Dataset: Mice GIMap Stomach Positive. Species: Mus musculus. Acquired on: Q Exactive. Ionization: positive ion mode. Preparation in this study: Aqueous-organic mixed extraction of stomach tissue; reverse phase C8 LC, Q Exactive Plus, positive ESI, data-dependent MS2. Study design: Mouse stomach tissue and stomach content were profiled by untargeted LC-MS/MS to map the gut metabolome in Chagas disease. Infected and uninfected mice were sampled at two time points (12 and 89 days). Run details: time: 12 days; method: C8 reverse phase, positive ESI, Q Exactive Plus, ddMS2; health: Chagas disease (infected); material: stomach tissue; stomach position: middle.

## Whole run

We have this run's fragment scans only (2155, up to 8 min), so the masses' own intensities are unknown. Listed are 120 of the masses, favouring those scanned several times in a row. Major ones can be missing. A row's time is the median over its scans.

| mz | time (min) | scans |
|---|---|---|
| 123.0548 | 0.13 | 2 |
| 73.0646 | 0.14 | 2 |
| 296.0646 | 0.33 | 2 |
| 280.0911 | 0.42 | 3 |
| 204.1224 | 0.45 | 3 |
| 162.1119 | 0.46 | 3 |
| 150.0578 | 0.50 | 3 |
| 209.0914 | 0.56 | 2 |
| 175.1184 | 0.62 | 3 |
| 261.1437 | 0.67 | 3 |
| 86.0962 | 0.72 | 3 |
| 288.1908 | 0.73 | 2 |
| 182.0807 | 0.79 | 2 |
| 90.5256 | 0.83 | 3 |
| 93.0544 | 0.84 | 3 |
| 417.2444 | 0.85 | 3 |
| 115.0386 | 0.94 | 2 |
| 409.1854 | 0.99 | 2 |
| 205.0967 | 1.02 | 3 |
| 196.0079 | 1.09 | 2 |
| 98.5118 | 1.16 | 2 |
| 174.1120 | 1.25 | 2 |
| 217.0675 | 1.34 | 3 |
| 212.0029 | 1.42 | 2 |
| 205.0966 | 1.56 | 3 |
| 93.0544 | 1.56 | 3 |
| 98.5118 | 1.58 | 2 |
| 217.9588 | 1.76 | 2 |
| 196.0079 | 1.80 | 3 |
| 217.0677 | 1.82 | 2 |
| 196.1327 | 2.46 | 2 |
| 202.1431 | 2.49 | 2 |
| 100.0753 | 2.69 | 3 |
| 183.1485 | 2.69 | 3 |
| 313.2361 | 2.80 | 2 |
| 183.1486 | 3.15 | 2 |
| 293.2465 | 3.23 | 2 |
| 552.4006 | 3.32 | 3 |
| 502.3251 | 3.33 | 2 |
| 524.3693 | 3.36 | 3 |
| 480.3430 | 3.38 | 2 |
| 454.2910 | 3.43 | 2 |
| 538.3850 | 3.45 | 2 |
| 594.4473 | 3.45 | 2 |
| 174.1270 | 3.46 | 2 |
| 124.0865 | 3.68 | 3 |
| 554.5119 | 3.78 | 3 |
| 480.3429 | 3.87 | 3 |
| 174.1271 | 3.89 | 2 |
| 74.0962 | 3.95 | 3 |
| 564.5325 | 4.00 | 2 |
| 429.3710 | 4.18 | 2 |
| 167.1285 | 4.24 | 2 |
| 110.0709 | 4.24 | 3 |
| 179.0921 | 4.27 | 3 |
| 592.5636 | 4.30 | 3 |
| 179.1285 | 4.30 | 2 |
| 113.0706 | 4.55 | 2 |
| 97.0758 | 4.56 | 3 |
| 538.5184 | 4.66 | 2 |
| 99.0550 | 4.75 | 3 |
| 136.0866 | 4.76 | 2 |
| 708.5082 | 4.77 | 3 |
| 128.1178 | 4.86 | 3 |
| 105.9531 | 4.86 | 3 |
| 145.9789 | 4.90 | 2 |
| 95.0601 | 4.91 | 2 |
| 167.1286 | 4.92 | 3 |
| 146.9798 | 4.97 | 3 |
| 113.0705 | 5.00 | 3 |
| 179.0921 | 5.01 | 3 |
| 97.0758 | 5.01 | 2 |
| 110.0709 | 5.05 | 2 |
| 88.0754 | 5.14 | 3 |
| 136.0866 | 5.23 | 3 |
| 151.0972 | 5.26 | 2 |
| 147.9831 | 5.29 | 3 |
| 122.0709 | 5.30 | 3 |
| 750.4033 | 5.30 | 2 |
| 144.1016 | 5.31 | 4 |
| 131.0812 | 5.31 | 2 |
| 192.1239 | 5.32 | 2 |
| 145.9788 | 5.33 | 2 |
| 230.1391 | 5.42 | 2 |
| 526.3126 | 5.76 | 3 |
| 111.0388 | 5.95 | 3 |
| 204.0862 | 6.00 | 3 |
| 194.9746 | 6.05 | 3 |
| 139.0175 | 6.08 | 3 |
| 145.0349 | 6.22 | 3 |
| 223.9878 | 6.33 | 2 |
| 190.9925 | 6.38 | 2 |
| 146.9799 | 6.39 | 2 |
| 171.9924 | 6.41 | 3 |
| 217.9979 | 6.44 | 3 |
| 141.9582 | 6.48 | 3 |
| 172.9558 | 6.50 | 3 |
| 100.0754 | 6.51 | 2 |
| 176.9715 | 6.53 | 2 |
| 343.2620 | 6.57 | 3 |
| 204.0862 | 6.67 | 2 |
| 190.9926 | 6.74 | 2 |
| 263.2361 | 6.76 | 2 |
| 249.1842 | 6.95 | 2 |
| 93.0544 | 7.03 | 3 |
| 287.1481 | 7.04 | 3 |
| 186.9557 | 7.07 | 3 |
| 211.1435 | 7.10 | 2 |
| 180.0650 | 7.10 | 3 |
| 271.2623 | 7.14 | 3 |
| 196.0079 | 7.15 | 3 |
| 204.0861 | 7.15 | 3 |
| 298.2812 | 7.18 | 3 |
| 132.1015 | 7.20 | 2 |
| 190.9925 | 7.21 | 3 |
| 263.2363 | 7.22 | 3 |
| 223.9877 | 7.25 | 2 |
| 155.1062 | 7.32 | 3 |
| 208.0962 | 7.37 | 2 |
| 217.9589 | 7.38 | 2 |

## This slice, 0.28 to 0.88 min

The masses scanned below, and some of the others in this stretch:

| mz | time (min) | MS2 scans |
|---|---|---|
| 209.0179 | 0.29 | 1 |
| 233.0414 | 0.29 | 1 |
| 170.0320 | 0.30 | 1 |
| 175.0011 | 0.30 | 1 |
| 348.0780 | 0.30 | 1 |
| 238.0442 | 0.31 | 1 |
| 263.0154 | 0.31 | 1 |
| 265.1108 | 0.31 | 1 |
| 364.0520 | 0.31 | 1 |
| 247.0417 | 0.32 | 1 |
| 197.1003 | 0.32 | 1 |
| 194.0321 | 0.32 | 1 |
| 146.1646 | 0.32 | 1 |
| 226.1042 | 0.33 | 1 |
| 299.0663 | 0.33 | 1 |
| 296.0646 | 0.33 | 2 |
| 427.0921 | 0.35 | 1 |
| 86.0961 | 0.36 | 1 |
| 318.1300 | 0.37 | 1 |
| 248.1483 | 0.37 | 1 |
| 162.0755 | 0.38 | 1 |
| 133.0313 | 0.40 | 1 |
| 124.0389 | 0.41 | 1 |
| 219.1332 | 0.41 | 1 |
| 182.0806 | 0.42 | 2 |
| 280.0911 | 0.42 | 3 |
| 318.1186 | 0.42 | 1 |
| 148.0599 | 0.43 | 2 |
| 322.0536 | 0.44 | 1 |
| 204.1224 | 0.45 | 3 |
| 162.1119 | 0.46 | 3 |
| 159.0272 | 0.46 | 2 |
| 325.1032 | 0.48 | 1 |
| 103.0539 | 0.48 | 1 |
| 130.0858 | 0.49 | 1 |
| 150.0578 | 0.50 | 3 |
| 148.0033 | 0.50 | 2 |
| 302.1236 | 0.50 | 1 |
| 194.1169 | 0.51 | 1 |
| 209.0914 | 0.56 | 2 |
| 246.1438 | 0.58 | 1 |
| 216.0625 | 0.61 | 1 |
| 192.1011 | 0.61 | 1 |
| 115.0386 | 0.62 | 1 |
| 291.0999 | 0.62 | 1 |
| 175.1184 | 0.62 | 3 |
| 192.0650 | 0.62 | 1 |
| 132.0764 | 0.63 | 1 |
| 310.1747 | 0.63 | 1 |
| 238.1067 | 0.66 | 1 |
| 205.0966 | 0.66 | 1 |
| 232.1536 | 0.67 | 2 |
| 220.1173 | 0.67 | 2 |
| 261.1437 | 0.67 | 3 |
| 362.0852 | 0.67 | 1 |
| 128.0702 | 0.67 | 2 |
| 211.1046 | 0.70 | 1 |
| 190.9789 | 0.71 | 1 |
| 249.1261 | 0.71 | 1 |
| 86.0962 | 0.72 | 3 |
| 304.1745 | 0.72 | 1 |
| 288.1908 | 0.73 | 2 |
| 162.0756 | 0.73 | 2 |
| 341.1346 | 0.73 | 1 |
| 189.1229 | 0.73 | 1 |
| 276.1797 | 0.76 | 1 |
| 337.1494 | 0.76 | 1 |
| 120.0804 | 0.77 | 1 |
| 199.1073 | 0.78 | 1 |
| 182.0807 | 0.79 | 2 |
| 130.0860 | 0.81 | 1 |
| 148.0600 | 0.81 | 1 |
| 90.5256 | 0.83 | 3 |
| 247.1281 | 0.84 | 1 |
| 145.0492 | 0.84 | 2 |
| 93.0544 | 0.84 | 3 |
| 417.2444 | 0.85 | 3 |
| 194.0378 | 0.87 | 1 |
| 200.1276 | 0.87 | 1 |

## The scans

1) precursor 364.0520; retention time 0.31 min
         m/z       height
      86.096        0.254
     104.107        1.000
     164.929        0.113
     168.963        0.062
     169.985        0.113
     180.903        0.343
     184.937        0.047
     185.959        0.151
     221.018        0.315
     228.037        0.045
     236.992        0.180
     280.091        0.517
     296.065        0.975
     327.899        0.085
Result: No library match. No confident formula. Fragments with one fitting formula: 104.107 C5H14NO+, 86.096 C5H12N+. Often a marker: 104.107 (choline), 86.096 (leucine or isoleucine immonium); isomers are possible.

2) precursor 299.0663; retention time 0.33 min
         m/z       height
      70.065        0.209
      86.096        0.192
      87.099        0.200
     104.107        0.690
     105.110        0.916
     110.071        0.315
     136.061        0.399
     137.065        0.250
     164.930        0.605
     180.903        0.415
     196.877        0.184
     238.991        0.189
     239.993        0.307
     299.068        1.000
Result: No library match. No confident formula. Mass differences fit C3H9N to 239.993. Fragments with one fitting formula: 136.061 C5H6N5+, 110.071 C5H8N3+, 86.096 C5H12N+, 70.065 C4H8N+. Often a marker: 136.061 (protonated adenine), 110.071 (histidine immonium), 86.096 (leucine or isoleucine immonium); isomers are possible.

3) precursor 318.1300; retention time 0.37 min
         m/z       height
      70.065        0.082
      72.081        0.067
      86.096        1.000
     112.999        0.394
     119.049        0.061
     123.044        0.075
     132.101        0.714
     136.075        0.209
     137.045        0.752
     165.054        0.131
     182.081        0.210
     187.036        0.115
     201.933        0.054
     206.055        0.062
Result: Ion formula probably C15H21NNaO5+. Estimated probability 0.52.
Peak formulas, by exact mass: 187.036 C9H8NaO3+; 182.081 C9H12NO3+; 165.054 C9H9O3+; 136.075 C8H10NO+; 132.101 C6H14NO2+; 123.044 C7H7O2+; 119.049 C8H7O+; 86.096 C5H12N+; 72.081 C4H10N+; 70.065 C4H8N+

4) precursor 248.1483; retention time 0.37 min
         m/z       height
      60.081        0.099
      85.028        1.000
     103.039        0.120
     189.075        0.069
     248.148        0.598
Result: Lipid CAR 4:0;O (C11H21NO5, [M+H]+), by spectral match.
Peak formulas, by exact mass: 248.148 precursor; 189.075 C8H13O5+ (C3H9N lost); 103.039 C4H7O3+; 85.028 C4H5O2+; 60.081 C3H10N+

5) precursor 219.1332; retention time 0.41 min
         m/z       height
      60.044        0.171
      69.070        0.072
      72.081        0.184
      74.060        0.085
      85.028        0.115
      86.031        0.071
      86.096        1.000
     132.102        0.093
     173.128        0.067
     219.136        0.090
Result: Likely formula C9H18N2O4 ([M+H]+, ion C9H19N2O4+). Estimated probability 0.97. Class: Carboxylic acids and derivatives.
Peak formulas, by exact mass: 219.136 precursor; 173.128 C8H17N2O2+ (CH2O2 lost); 132.102 C6H14NO2+ (C3H5NO2 lost); 86.096 C5H12N+; 85.028 C4H5O2+; 74.060 C3H8NO+; 72.081 C4H10N+; 69.070 C5H9+; 60.044 C2H6NO+
Candidates for C9H18N2O4 [M+H]+, with the chance of each: isoleucylserine, CCC(C)C(N)C(=O)NC(CO)C(=O)O 0.26; Leu-Ser, CC(C)CC(N)C(=O)NC(CO)C(=O)O 0.06; other 0.68

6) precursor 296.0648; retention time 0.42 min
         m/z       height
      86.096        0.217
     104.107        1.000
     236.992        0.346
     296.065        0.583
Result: Best structure, with high confidence: Glycero-3-phosphocholine, C[N+](C)(C)CCOP(=O)([O-])OCC(O)CO (C8H20NO6P, [M+K]+). Estimated probability 0.95.
Peak formulas, by exact mass: 296.065 precursor; 236.992 C5H11KO6P+ (C3H9N lost); 104.107 C5H14NO+ choline; 86.096 C5H12N+
Candidates for C8H20NO6P [M+K]+, with the chance of each: Glycero-3-phosphocholine, C[N+](C)(C)CCOP(=O)([O-])OCC(O)CO 0.95; other 0.05

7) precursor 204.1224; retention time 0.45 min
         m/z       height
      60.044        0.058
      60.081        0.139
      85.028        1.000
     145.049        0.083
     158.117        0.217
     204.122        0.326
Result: Neutral formula C9H17NO4 ([M+H]+); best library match Acetylcarnitine, SMILES CC(=O)OC(CC(=O)[O-])C[N+](C)(C)C. Class: Lipids and lipid-like molecules / Fatty Acyls.
Peak formulas, by exact mass: 204.122 precursor; 145.049 C6H9O4+ (C3H9N lost); 85.028 C4H5O2+ acylcarnitine marker; 60.081 C3H10N+ protonated trimethylamine

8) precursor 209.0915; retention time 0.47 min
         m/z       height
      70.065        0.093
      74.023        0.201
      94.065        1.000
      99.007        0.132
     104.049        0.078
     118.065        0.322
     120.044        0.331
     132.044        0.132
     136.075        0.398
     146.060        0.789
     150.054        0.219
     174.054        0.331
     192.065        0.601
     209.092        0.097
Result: Kynurenine, C10H12N2O3, [M+H]+, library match (level 2). SMILES Nc1ccccc1C(=O)CC(N)C(=O)O.
Peak formulas, by exact mass: 209.092 precursor; 192.065 C10H10NO3+ (NH3 lost); 174.054 C10H8NO2+ (H2O + NH3 lost); 150.054 C8H8NO2+ (C2H5NO lost); 146.060 C9H8NO+ (CH5NO2 lost); 136.075 C8H10NO+ (C2H3NO2 lost); 132.044 C8H6NO+ (C2H7NO2 lost); 120.044 C7H6NO+ (C3H7NO2 lost); 118.065 C8H8N+ (C2H5NO3 lost); 104.049 C7H6N+; 99.007 C4H3O3+; 94.065 C6H8N+; 74.023 C2H4NO2+

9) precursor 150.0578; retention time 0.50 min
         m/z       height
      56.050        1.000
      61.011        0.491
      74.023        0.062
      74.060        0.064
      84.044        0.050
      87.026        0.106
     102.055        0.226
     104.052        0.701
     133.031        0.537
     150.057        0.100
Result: Neutral formula C5H11NO2S ([M+H]+); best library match Methionine, SMILES S(C)CCC(N)C(=O)O.
Peak formulas, by exact mass: 150.057 precursor; 133.031 C5H9O2S+ (NH3 lost); 104.052 C4H10NS+ (CH2O2 lost); 102.055 C4H8NO2+ (CH4S lost); 87.026 C4H7S+ (CH5NO2 lost); 84.044 C4H6NO+; 74.060 C3H8NO+ (C2H4OS lost); 74.023 C2H4NO2+ (C3H8S lost); 61.011 C2H5S+ (C3H7NO2 lost); 56.050 C3H6N+ (C2H6O2S lost)

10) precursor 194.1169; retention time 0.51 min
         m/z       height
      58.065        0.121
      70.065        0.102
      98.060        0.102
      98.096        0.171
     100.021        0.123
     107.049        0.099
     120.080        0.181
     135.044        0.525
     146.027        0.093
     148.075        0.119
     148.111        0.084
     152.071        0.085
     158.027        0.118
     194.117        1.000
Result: Composition C11H16NO2+; not identified further. Estimated probability 0.98.
Peak formulas, by exact mass: 194.117 precursor; 152.071 C8H10NO2+ (C3H6 lost); 148.111 C10H14N+ (CH2O2 lost); 148.075 C9H10NO+ (C2H6O lost); 135.044 C8H7O2+ (C3H9N lost); 120.080 C8H10N+ (C3H6O2 lost); 107.049 C7H7O+ (C4H9NO lost); 98.096 C6H12N+ (C5H4O2 lost); 98.060 C5H8NO+ (C6H8O lost); 70.065 C4H8N+; 58.065 C3H8N+
Candidates, with the chance of each: 2-phenyl-2-(propylamino)acetic acid, CCCNC(C(=O)O)c1ccccc1 as [M+H]+ 0.07; isoproterenol, CC(C)NCC(O)c1ccc(O)c(O)c1 as [M+H-H2O]+ 0.04; 2-phenyl-2-(propan-2-ylamino)acetic acid, CC(C)NC(C(=O)O)c1ccccc1 as [M+H]+ 0.04; other 0.85

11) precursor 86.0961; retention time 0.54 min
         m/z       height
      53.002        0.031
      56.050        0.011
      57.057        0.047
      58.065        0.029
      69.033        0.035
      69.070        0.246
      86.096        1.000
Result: Composition C5H12N+; not identified further. Estimated probability 1.00.
Peak formulas, by exact mass: 86.096 precursor; 69.070 C5H9+ (NH3 lost); 58.065 C3H8N+ (C2H4 lost); 56.050 C3H6N+ (C2H6 lost)

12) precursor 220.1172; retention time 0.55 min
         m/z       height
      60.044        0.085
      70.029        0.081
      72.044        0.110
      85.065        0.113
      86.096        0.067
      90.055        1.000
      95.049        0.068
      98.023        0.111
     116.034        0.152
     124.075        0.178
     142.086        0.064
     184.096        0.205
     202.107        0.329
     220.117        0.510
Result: Putatively pantothenic acid (C9H17NO5, [M+H]+): CC(C)(CO)C(O)C(=O)NCCC(=O)O. Class: Organic oxygen compounds / Organooxygen compounds.
Peak formulas, by exact mass: 220.117 precursor; 202.107 C9H16NO4+ (H2O lost); 184.096 C9H14NO3+ (2 H2O lost); 142.086 C7H12NO2+ (C2H6O3 lost); 124.075 C7H10NO+; 116.034 C4H6NO3+; 98.023 C4H4NO2+; 95.049 C6H7O+; 90.055 C3H8NO2+; 86.096 C5H12N+; 85.065 C5H9O+; 72.044 C3H6NO+; 70.029 C3H4NO+

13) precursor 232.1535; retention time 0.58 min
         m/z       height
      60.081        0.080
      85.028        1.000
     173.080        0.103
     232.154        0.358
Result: acylcarnitine; CAR 4:0; C11H21NO4; [M+H]+.
Peak formulas, by exact mass: 232.154 precursor; 173.080 C8H13O4+ (C3H9N lost); 85.028 C4H5O2+; 60.081 C3H10N+

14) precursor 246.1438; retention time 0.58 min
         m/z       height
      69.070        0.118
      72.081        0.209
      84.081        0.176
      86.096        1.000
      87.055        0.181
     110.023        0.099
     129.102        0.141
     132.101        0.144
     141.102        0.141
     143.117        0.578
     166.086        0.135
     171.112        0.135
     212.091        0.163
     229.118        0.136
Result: Likely formula C10H19N3O4 ([M+H]+, ion C10H20N3O4+). Estimated probability 0.96. Class: Carboxylic acids and derivatives.
Peak formulas, by exact mass: 229.118 C10H17N2O4+ (NH3 lost); 171.112 C8H15N2O2+ (C2H5NO2 lost); 166.086 C9H12NO2+; 143.117 C7H15N2O+; 141.102 C7H13N2O+; 132.101 C6H14NO2+; 129.102 C6H13N2O+; 110.023 C5H4NO2+; 87.055 C3H7N2O+; 86.096 C5H12N+; 84.081 C5H10N+; 72.081 C4H10N+; 69.070 C5H9+

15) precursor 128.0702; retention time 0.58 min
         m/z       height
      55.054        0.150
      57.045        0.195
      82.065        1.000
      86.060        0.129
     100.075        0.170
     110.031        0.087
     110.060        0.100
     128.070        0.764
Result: Composition C6H10NO2+; not identified further. Estimated probability 1.00.
Peak formulas, by exact mass: 128.070 precursor; 110.060 C6H8NO+ (H2O lost); 100.075 C5H10NO+ (CO lost); 86.060 C4H8NO+ (C2H2O lost); 82.065 C5H8N+ (CH2O2 lost); 55.054 C4H7+ (C2H3NO2 lost)

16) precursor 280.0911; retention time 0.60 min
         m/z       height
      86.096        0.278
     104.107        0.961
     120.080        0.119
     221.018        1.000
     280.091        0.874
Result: [M+Na]+, C8H20NO6P, C[N+](C)(C)CCOP(=O)([O-])OCC(O)CO, Glycero-3-phosphocholine [level 2]. Belongs to Lipids and lipid-like molecules > Glycerophospholipids.
Peak formulas, by exact mass: 280.091 precursor; 221.018 C5H11NaO6P+ (C3H9N lost); 104.107 C5H14NO+ choline; 86.096 C5H12N+

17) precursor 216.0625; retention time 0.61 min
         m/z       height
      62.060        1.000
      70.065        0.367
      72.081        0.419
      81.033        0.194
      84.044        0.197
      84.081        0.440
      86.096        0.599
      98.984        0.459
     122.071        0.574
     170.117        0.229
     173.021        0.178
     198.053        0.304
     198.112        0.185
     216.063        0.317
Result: Composition C10H11NNaO3+; not identified further. Another ion of the same compound would help confirm this.

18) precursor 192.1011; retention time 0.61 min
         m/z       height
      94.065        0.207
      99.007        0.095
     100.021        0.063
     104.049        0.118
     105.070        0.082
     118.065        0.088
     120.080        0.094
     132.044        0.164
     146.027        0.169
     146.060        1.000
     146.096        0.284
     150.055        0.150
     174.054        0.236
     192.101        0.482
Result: Composition C11H14NO2+; not identified further. Estimated probability 0.91.
Peak formulas, by exact mass: 192.101 precursor; 150.055 C8H8NO2+ (C3H6 lost); 146.096 C10H12N+ (CH2O2 lost); 146.060 C9H8NO+ (C2H6O lost); 132.044 C8H6NO+ (C3H8O lost); 120.080 C8H10N+ (C3H4O2 lost); 118.065 C8H8N+ (C3H6O2 lost); 105.070 C8H9+ (C3H5NO2 lost); 104.049 C7H6N+ (C4H8O2 lost); 94.065 C6H8N+ (C5H6O2 lost)

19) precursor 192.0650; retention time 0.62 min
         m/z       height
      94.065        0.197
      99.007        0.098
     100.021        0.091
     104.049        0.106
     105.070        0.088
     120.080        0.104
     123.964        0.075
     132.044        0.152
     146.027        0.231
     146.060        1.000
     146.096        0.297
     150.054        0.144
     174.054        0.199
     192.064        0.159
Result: Appears at about the same time as scan 8, and together they fit one molecule, C10H12N2O3, as [M+H]+ there and [M+H-NH3]+ here. So this ion is probably C10H10NO3+.
Peak formulas, by exact mass: 192.064 precursor; 174.054 C10H8NO2+ (H2O lost); 150.054 C8H8NO2+ (C2H2O lost); 146.060 C9H8NO+ (CH2O2 lost); 132.044 C8H6NO+ (C2H4O2 lost); 120.080 C8H10N+ (C2O3 lost); 105.070 C8H9+ (C2HNO3 lost); 104.049 C7H6N+ (C3H4O3 lost); 99.007 C4H3O3+ (C6H7N lost); 94.065 C6H8N+ (C4H2O3 lost)

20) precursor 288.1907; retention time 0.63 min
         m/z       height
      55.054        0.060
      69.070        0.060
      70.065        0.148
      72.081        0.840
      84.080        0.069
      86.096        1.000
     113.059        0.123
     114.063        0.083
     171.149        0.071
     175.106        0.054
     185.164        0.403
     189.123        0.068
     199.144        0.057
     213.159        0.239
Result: Likely formula C13H25N3O4 ([M+H]+, ion C13H26N3O4+). Estimated probability 0.98. Class: Polypeptides.
Peak formulas, by exact mass: 213.159 C11H21N2O2+ (C2H5NO2 lost); 199.144 C10H19N2O2+ (C3H7NO2 lost); 189.123 C8H17N2O3+ (C5H9NO lost); 185.164 C10H21N2O+; 171.149 C9H19N2O+; 113.059 C6H9O2+; 86.096 C5H12N+; 84.080 C5H10N+; 72.081 C4H10N+; 70.065 C4H8N+; 69.070 C5H9+; 55.054 C4H7+
Candidates for C13H25N3O4 [M+H]+, with the chance of each: Ile-Val-Gly, CCC(C)C(N)C(=O)NC(C(=O)NCC(=O)O)C(C)C 0.43; Val-Ile-Gly, CCC(C)C(NC(=O)C(N)C(C)C)C(=O)NCC(=O)O 0.04; other 0.53

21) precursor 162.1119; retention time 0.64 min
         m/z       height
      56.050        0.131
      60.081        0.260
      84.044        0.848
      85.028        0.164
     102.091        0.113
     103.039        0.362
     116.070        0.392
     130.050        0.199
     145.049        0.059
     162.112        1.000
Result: Composition C7H16NO3+; not identified further. Estimated probability 1.00. Class: Organonitrogen compounds.
Peak formulas, by exact mass: 162.112 precursor; 116.070 C5H10NO2+ (C2H6O lost); 103.039 C4H7O3+ (C3H9N lost); 102.091 C5H12NO+ (C2H4O2 lost); 85.028 C4H5O2+; 84.044 C4H6NO+; 60.081 C3H10N+; 56.050 C3H6N+

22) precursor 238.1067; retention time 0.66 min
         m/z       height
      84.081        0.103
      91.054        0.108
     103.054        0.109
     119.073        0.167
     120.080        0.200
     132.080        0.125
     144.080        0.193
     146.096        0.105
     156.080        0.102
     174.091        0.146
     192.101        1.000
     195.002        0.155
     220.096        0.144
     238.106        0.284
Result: Likely formula C12H15NO4 ([M+H]+, ion C12H16NO4+). Estimated probability 0.90. Class: Carboxylic acids and derivatives.
Peak formulas, by exact mass: 238.106 precursor; 220.096 C12H14NO3+ (H2O lost); 192.101 C11H14NO2+ (CH2O2 lost); 174.091 C11H12NO+ (CH2O2 + H2O lost); 156.080 C11H10N+; 146.096 C10H12N+ (C2H4O4 lost); 144.080 C10H10N+ (C2H6O4 lost); 132.080 C9H10N+; 120.080 C8H10N+; 119.073 C8H9N+•; 103.054 C8H7+; 91.054 C7H7+; 84.081 C5H10N+
Candidates for C12H15NO4 [M+H]+, with the chance of each: O=CC(CO)NC(Cc1ccccc1)C(=O)O (in silico) 0.12; other 0.88

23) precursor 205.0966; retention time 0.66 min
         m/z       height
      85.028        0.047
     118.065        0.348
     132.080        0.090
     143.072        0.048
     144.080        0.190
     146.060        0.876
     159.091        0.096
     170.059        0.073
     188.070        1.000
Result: Putatively Tryptophan (C11H12N2O2, [M+H]+): NC(Cc1c[nH]c2ccccc12)C(=O)O. Class: Organoheterocyclic compounds / Indoles and derivatives.
Peak formulas, by exact mass: 188.070 C11H10NO2+ (NH3 lost); 170.059 C11H8NO+ (H2O + NH3 lost); 159.091 C10H11N2+ tryptophan immonium; 146.060 C9H8NO+ (C2H5NO lost); 144.080 C10H10N+ (CH3NO2 lost); 132.080 C9H10N+ (C2H3NO2 lost); 118.065 C8H8N+ (C3H5NO2 lost)

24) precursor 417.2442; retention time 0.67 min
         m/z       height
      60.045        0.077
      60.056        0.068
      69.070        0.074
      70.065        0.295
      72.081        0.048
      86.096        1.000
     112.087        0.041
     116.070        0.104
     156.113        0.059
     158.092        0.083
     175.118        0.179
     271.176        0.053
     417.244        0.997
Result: Likely formula C17H32N6O6 ([M+H]+, ion C17H33N6O6+). Estimated probability 1.00. Class: Polypeptides.
Peak formulas, by exact mass: 417.244 precursor; 271.176 C12H23N4O3+; 175.118 C6H15N4O2+; 158.092 C6H12N3O2+; 156.113 C7H14N3O+; 116.070 C5H10NO2+; 112.087 C5H10N3+; 86.096 C5H12N+; 72.081 C4H10N+; 70.065 C4H8N+; 69.070 C5H9+; 60.045 C2H6NO+

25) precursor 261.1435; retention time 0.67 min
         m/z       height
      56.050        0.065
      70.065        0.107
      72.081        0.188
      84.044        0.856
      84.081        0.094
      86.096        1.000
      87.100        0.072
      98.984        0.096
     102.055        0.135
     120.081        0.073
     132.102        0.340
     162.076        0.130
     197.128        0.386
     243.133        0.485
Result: Likely formula C11H20N2O5 ([M+H]+, ion C11H21N2O5+). Estimated probability 0.97. Class: Carboxylic acids and derivatives.
Peak formulas, by exact mass: 243.133 C11H19N2O4+ (H2O lost); 197.128 C10H17N2O2+ (CH2O2 + H2O lost); 162.076 C6H12NO4+ (C5H9NO lost); 132.102 C6H14NO2+; 120.081 C8H10N+; 102.055 C4H8NO2+; 86.096 C5H12N+; 84.081 C5H10N+; 84.044 C4H6NO+; 72.081 C4H10N+; 70.065 C4H8N+; 56.050 C3H6N+
Candidates for C11H20N2O5 [M+H]+, with the chance of each: glutamylisoleucine, CCC(C)C(NC(=O)C(N)CCC(=O)O)C(=O)O 0.43; Glu-Leu, CC(C)CC(NC(=O)C(N)CCC(=O)O)C(=O)O 0.03; gamma-Glu-Ile, CCC(C)C(NC(=O)CCC(N)C(=O)O)C(=O)O 0.03; other 0.51

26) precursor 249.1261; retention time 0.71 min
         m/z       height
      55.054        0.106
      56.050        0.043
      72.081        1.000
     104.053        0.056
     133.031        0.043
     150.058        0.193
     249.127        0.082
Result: [M+H]+ of C10H20N2O3S; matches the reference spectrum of C(CCSC)(NC(=O)C(N)C(C)C)C(=O)O.
Peak formulas, by exact mass: 249.127 precursor; 150.058 C5H12NO2S+ (C5H9NO lost); 133.031 C5H9O2S+; 104.053 C4H10NS+; 72.081 C4H10N+ valine immonium; 56.050 C3H6N+; 55.054 C4H7+

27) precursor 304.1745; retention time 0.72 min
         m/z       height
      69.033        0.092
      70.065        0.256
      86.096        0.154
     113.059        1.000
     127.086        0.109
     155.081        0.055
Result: Composition C14H26NO6+; not identified further. Estimated probability 0.97. Class: Carboxylic acids and derivatives.
Peak formulas, by exact mass: 113.059 C6H9O2+; 69.033 C4H5O+

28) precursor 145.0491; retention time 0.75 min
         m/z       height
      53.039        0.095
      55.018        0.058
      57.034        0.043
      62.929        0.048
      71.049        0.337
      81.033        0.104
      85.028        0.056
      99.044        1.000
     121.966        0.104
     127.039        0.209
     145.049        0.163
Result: Composition C6H9O4+; not identified further. Estimated probability 1.00.
Peak formulas, by exact mass: 145.049 precursor; 127.039 C6H7O3+ (H2O lost); 99.044 C5H7O2+ (CH2O2 lost); 85.028 C4H5O2+ (C2H4O2 lost); 81.033 C5H5O+ (CH2O2 + H2O lost); 71.049 C4H7O+ (C2H2O3 lost); 57.034 C3H5O+ (C3H4O3 lost); 55.018 C3H3O+ (C3H6O3 lost); 53.039 C4H5+ (C2H4O4 lost)

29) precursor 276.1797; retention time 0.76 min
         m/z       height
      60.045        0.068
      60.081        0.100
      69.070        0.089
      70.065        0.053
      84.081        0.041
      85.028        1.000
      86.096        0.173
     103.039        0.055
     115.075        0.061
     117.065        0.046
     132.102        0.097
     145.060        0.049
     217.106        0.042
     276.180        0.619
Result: Level 3: CAR 6:0;O | C13H25NO5 | [M+H]+.
Peak formulas, by exact mass: 276.180 precursor; 217.106 C10H17O5+ (C3H9N lost); 132.102 C6H14NO2+; 115.075 C6H11O2+; 103.039 C4H7O3+; 86.096 C5H12N+; 85.028 C4H5O2+; 84.081 C5H10N+; 70.065 C4H8N+; 69.070 C5H9+; 60.081 C3H10N+; 60.045 C2H6NO+

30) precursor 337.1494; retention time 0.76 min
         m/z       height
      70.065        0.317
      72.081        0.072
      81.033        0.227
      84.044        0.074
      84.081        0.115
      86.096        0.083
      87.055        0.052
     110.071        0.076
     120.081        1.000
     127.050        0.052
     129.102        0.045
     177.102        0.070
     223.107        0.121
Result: Likely formula C15H20N4O5 ([M+H]+, ion C15H21N4O5+). Estimated probability 0.97.
Peak formulas, by exact mass: 223.107 C11H15N2O3+; 177.102 C10H13N2O+; 129.102 C6H13N2O+; 127.050 C5H7N2O2+; 120.081 C8H10N+; 110.071 C5H8N3+; 87.055 C3H7N2O+; 86.096 C5H12N+; 84.081 C5H10N+; 84.044 C4H6NO+; 81.033 C5H5O+; 72.081 C4H10N+; 70.065 C4H8N+

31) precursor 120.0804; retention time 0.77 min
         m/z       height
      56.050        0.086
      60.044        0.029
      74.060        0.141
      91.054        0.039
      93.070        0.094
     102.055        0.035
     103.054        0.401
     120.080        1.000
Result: Composition C8H10N+; not identified further. Estimated probability 1.00.
Peak formulas, by exact mass: 120.080 precursor; 103.054 C8H7+ (NH3 lost); 93.070 C7H9+ (HCN lost); 91.054 C7H7+ (CH3N lost); 56.050 C3H6N+ (C5H4 lost)

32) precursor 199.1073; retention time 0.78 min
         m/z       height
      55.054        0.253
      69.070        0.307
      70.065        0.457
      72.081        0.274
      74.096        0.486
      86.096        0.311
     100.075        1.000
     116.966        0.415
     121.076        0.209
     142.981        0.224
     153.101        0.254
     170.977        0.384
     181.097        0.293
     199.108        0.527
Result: Composition C9H15N2O3+; not identified further. Estimated probability 0.99.
Peak formulas, by exact mass: 199.108 precursor; 181.097 C9H13N2O2+ (H2O lost); 153.101 C8H13N2O+ (CH2O2 lost); 121.076 C7H9N2+ (C2H6O3 lost); 100.075 C5H10NO+ (C4H5NO2 lost); 86.096 C5H12N+; 74.096 C4H12N+; 72.081 C4H10N+; 70.065 C4H8N+; 69.070 C5H9+; 55.054 C4H7+

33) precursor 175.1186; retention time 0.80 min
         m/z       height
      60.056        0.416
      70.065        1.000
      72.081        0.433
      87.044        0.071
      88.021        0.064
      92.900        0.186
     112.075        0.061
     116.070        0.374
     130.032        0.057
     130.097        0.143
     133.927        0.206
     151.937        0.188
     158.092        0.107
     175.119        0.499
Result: Formula C6H14N4O2, ion [M+H]+. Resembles Arginine (N=C(N)NCCCC(N)C(=O)O) but not peak for peak; possibly an isomer. Compound class: Carboxylic acids and derivatives.
Peak formulas, by exact mass: 175.119 precursor; 158.092 C6H12N3O2+ (NH3 lost); 130.097 C5H12N3O+ (CH3NO lost); 116.070 C5H10NO2+ (CH5N3 lost); 72.081 C4H10N+; 70.065 C4H8N+

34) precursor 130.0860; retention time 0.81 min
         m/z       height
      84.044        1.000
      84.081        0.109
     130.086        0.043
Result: Composition C6H12NO2+; not identified further. Estimated probability 1.00.
Peak formulas, by exact mass: 130.086 precursor; 84.081 C5H10N+ (CH2O2 lost); 84.044 C4H6NO+ (C2H6O lost)

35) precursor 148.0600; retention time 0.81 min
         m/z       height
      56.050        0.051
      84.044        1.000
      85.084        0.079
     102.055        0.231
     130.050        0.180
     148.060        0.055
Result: C5H9NO4, seen as [M+H]+. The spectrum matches glutamic acid, NC(CCC(=O)O)C(=O)O (MSI level 2). Belongs to Carboxylic acids and derivatives.
Peak formulas, by exact mass: 148.060 precursor; 130.050 C5H8NO3+ (H2O lost); 102.055 C4H8NO2+ (CH2O2 lost); 84.044 C4H6NO+ (CH2O2 + H2O lost); 56.050 C3H6N+ (C2H4O4 lost)

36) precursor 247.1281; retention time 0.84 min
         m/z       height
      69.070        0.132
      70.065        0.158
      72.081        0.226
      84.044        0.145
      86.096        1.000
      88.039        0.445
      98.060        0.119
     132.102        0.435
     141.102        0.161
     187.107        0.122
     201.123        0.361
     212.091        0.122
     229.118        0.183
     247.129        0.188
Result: Likely formula C10H18N2O5 ([M+H]+, ion C10H19N2O5+). Estimated probability 0.98. Class: Carboxylic acids and derivatives.
Peak formulas, by exact mass: 247.129 precursor; 229.118 C10H17N2O4+ (H2O lost); 212.091 C10H14NO4+ (H2O + NH3 lost); 201.123 C9H17N2O3+ (CH2O2 lost); 187.107 C8H15N2O3+ (C2H4O2 lost); 141.102 C7H13N2O+; 132.102 C6H14NO2+; 98.060 C5H8NO+; 88.039 C3H6NO2+; 86.096 C5H12N+; 84.044 C4H6NO+; 72.081 C4H10N+; 70.065 C4H8N+; 69.070 C5H9+
Candidates for C10H18N2O5 [M+H]+, with the chance of each: Asp-Ile, CCC(C)C(NC(=O)C(N)CC(=O)O)C(=O)O 0.24; aspartylleucine, CC(C)CC(NC(=O)C(N)CC(=O)O)C(=O)O 0.12; other 0.64

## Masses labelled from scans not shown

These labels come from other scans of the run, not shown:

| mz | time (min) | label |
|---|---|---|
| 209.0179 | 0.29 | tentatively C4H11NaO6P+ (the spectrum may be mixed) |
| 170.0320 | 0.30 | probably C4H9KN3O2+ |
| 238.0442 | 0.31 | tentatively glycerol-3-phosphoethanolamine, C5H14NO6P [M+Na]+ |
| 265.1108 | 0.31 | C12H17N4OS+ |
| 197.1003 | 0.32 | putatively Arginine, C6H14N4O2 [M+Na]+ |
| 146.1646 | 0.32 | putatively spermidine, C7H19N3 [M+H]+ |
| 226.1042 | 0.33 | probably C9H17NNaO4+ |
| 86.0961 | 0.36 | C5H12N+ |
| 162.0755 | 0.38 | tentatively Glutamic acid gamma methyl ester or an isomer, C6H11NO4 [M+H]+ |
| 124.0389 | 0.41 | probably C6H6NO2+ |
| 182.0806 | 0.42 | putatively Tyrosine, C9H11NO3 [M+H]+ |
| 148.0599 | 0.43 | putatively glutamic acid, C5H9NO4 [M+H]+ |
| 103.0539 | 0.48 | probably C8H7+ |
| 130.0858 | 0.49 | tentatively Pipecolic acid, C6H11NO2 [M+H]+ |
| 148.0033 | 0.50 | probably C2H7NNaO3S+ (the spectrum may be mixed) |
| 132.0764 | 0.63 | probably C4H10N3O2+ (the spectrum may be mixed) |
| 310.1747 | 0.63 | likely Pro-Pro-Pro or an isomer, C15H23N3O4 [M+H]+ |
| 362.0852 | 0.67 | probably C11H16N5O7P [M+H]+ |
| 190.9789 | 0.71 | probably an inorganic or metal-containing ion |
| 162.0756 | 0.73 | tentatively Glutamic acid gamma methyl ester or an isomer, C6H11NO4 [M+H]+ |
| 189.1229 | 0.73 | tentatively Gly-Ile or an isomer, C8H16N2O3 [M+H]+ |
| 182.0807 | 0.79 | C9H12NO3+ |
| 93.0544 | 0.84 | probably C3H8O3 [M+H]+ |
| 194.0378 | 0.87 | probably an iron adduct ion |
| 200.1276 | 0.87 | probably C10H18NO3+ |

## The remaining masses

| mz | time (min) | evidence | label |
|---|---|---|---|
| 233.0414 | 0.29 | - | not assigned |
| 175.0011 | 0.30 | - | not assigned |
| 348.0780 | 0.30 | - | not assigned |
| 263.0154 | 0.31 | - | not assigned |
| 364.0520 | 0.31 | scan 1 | not assigned |
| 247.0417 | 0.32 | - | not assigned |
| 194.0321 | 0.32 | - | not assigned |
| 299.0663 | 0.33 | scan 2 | not assigned |
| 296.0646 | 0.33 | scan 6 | Glycero-3-phosphocholine, C8H20NO6P [M+K]+ |
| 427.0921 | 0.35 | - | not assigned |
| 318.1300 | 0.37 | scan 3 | tentatively C15H21NNaO5+ |
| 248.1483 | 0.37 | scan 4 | putatively CAR 4:0;O, C11H21NO5 [M+H]+ |
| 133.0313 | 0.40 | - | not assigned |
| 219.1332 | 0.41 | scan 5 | probably C9H18N2O4 [M+H]+ |
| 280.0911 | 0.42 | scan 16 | putatively Glycero-3-phosphocholine, C8H20NO6P [M+Na]+ |
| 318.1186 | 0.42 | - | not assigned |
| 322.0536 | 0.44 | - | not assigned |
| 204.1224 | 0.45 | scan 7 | putatively Acetylcarnitine, C9H17NO4 [M+H]+ |
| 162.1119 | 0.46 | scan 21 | C7H16NO3+ |
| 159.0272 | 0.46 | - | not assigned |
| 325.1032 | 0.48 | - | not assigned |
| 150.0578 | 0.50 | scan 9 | putatively Methionine, C5H11NO2S [M+H]+ |
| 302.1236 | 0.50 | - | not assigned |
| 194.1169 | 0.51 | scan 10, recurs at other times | C11H16NO2+ (perhaps background, or a peak's tail) |
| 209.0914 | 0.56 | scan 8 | putatively Kynurenine, C10H12N2O3 [M+H]+ |
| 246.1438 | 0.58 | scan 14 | probably C10H19N3O4 [M+H]+ |
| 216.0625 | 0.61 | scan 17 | probably C10H11NNaO3+ |
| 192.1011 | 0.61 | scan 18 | C11H14NO2+ |
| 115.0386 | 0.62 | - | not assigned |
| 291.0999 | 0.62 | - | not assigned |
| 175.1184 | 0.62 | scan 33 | tentatively Arginine or an isomer, C6H14N4O2 [M+H]+ |
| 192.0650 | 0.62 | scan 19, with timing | probably [M+H-NH3]+ of the molecule that gives 209.0914 (putatively Kynurenine) |
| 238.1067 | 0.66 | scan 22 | probably C12H15NO4 [M+H]+ |
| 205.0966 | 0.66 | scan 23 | putatively Tryptophan, C11H12N2O2 [M+H]+ |
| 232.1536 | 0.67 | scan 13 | CAR 4:0, C11H21NO4 [M+H]+ |
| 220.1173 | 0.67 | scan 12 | putatively pantothenic acid, C9H17NO5 [M+H]+ |
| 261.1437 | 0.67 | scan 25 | probably C11H20N2O5 [M+H]+ |
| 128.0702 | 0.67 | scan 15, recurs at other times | C6H10NO2+ (perhaps background, or a peak's tail) |
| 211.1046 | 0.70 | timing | probably [M+Na]+ of the molecule that gives 189.1229 (tentatively Gly-Ile or an isomer) |
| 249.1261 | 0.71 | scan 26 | putatively CSCCC(NC(=O)C(N)C(C)C)C(=O)O, C10H20N2O3S [M+H]+ |
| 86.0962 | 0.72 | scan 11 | C5H12N+ |
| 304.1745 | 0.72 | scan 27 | C14H26NO6+ |
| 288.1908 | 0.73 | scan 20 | probably C13H25N3O4 [M+H]+ |
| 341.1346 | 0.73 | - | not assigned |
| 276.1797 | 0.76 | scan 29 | CAR 6:0;O, C13H25NO5 [M+H]+ |
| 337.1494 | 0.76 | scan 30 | probably C15H20N4O5 [M+H]+ |
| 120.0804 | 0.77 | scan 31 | C8H10N+ |
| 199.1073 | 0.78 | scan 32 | C9H15N2O3+ |
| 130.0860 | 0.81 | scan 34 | C6H12NO2+ |
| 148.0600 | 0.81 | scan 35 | putatively glutamic acid, C5H9NO4 [M+H]+ |
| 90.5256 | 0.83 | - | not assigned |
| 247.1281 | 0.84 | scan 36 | probably C10H18N2O5 [M+H]+ |
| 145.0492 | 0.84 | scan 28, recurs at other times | C6H9O4+ (perhaps background, or a peak's tail) |
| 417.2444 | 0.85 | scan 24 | probably C17H32N6O6 [M+H]+ |

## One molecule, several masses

- At 0.56 min, 2 masses probably come from one molecule, putatively Kynurenine (C10H12N2O3): 209.0914 [M+H]+ and 192.0650 [M+H-NH3]+.
- At 0.73 min, 2 masses probably come from one molecule, tentatively Gly-Ile or an isomer (C8H16N2O3): 189.1229 [M+H]+ and 211.1046 [M+Na]+.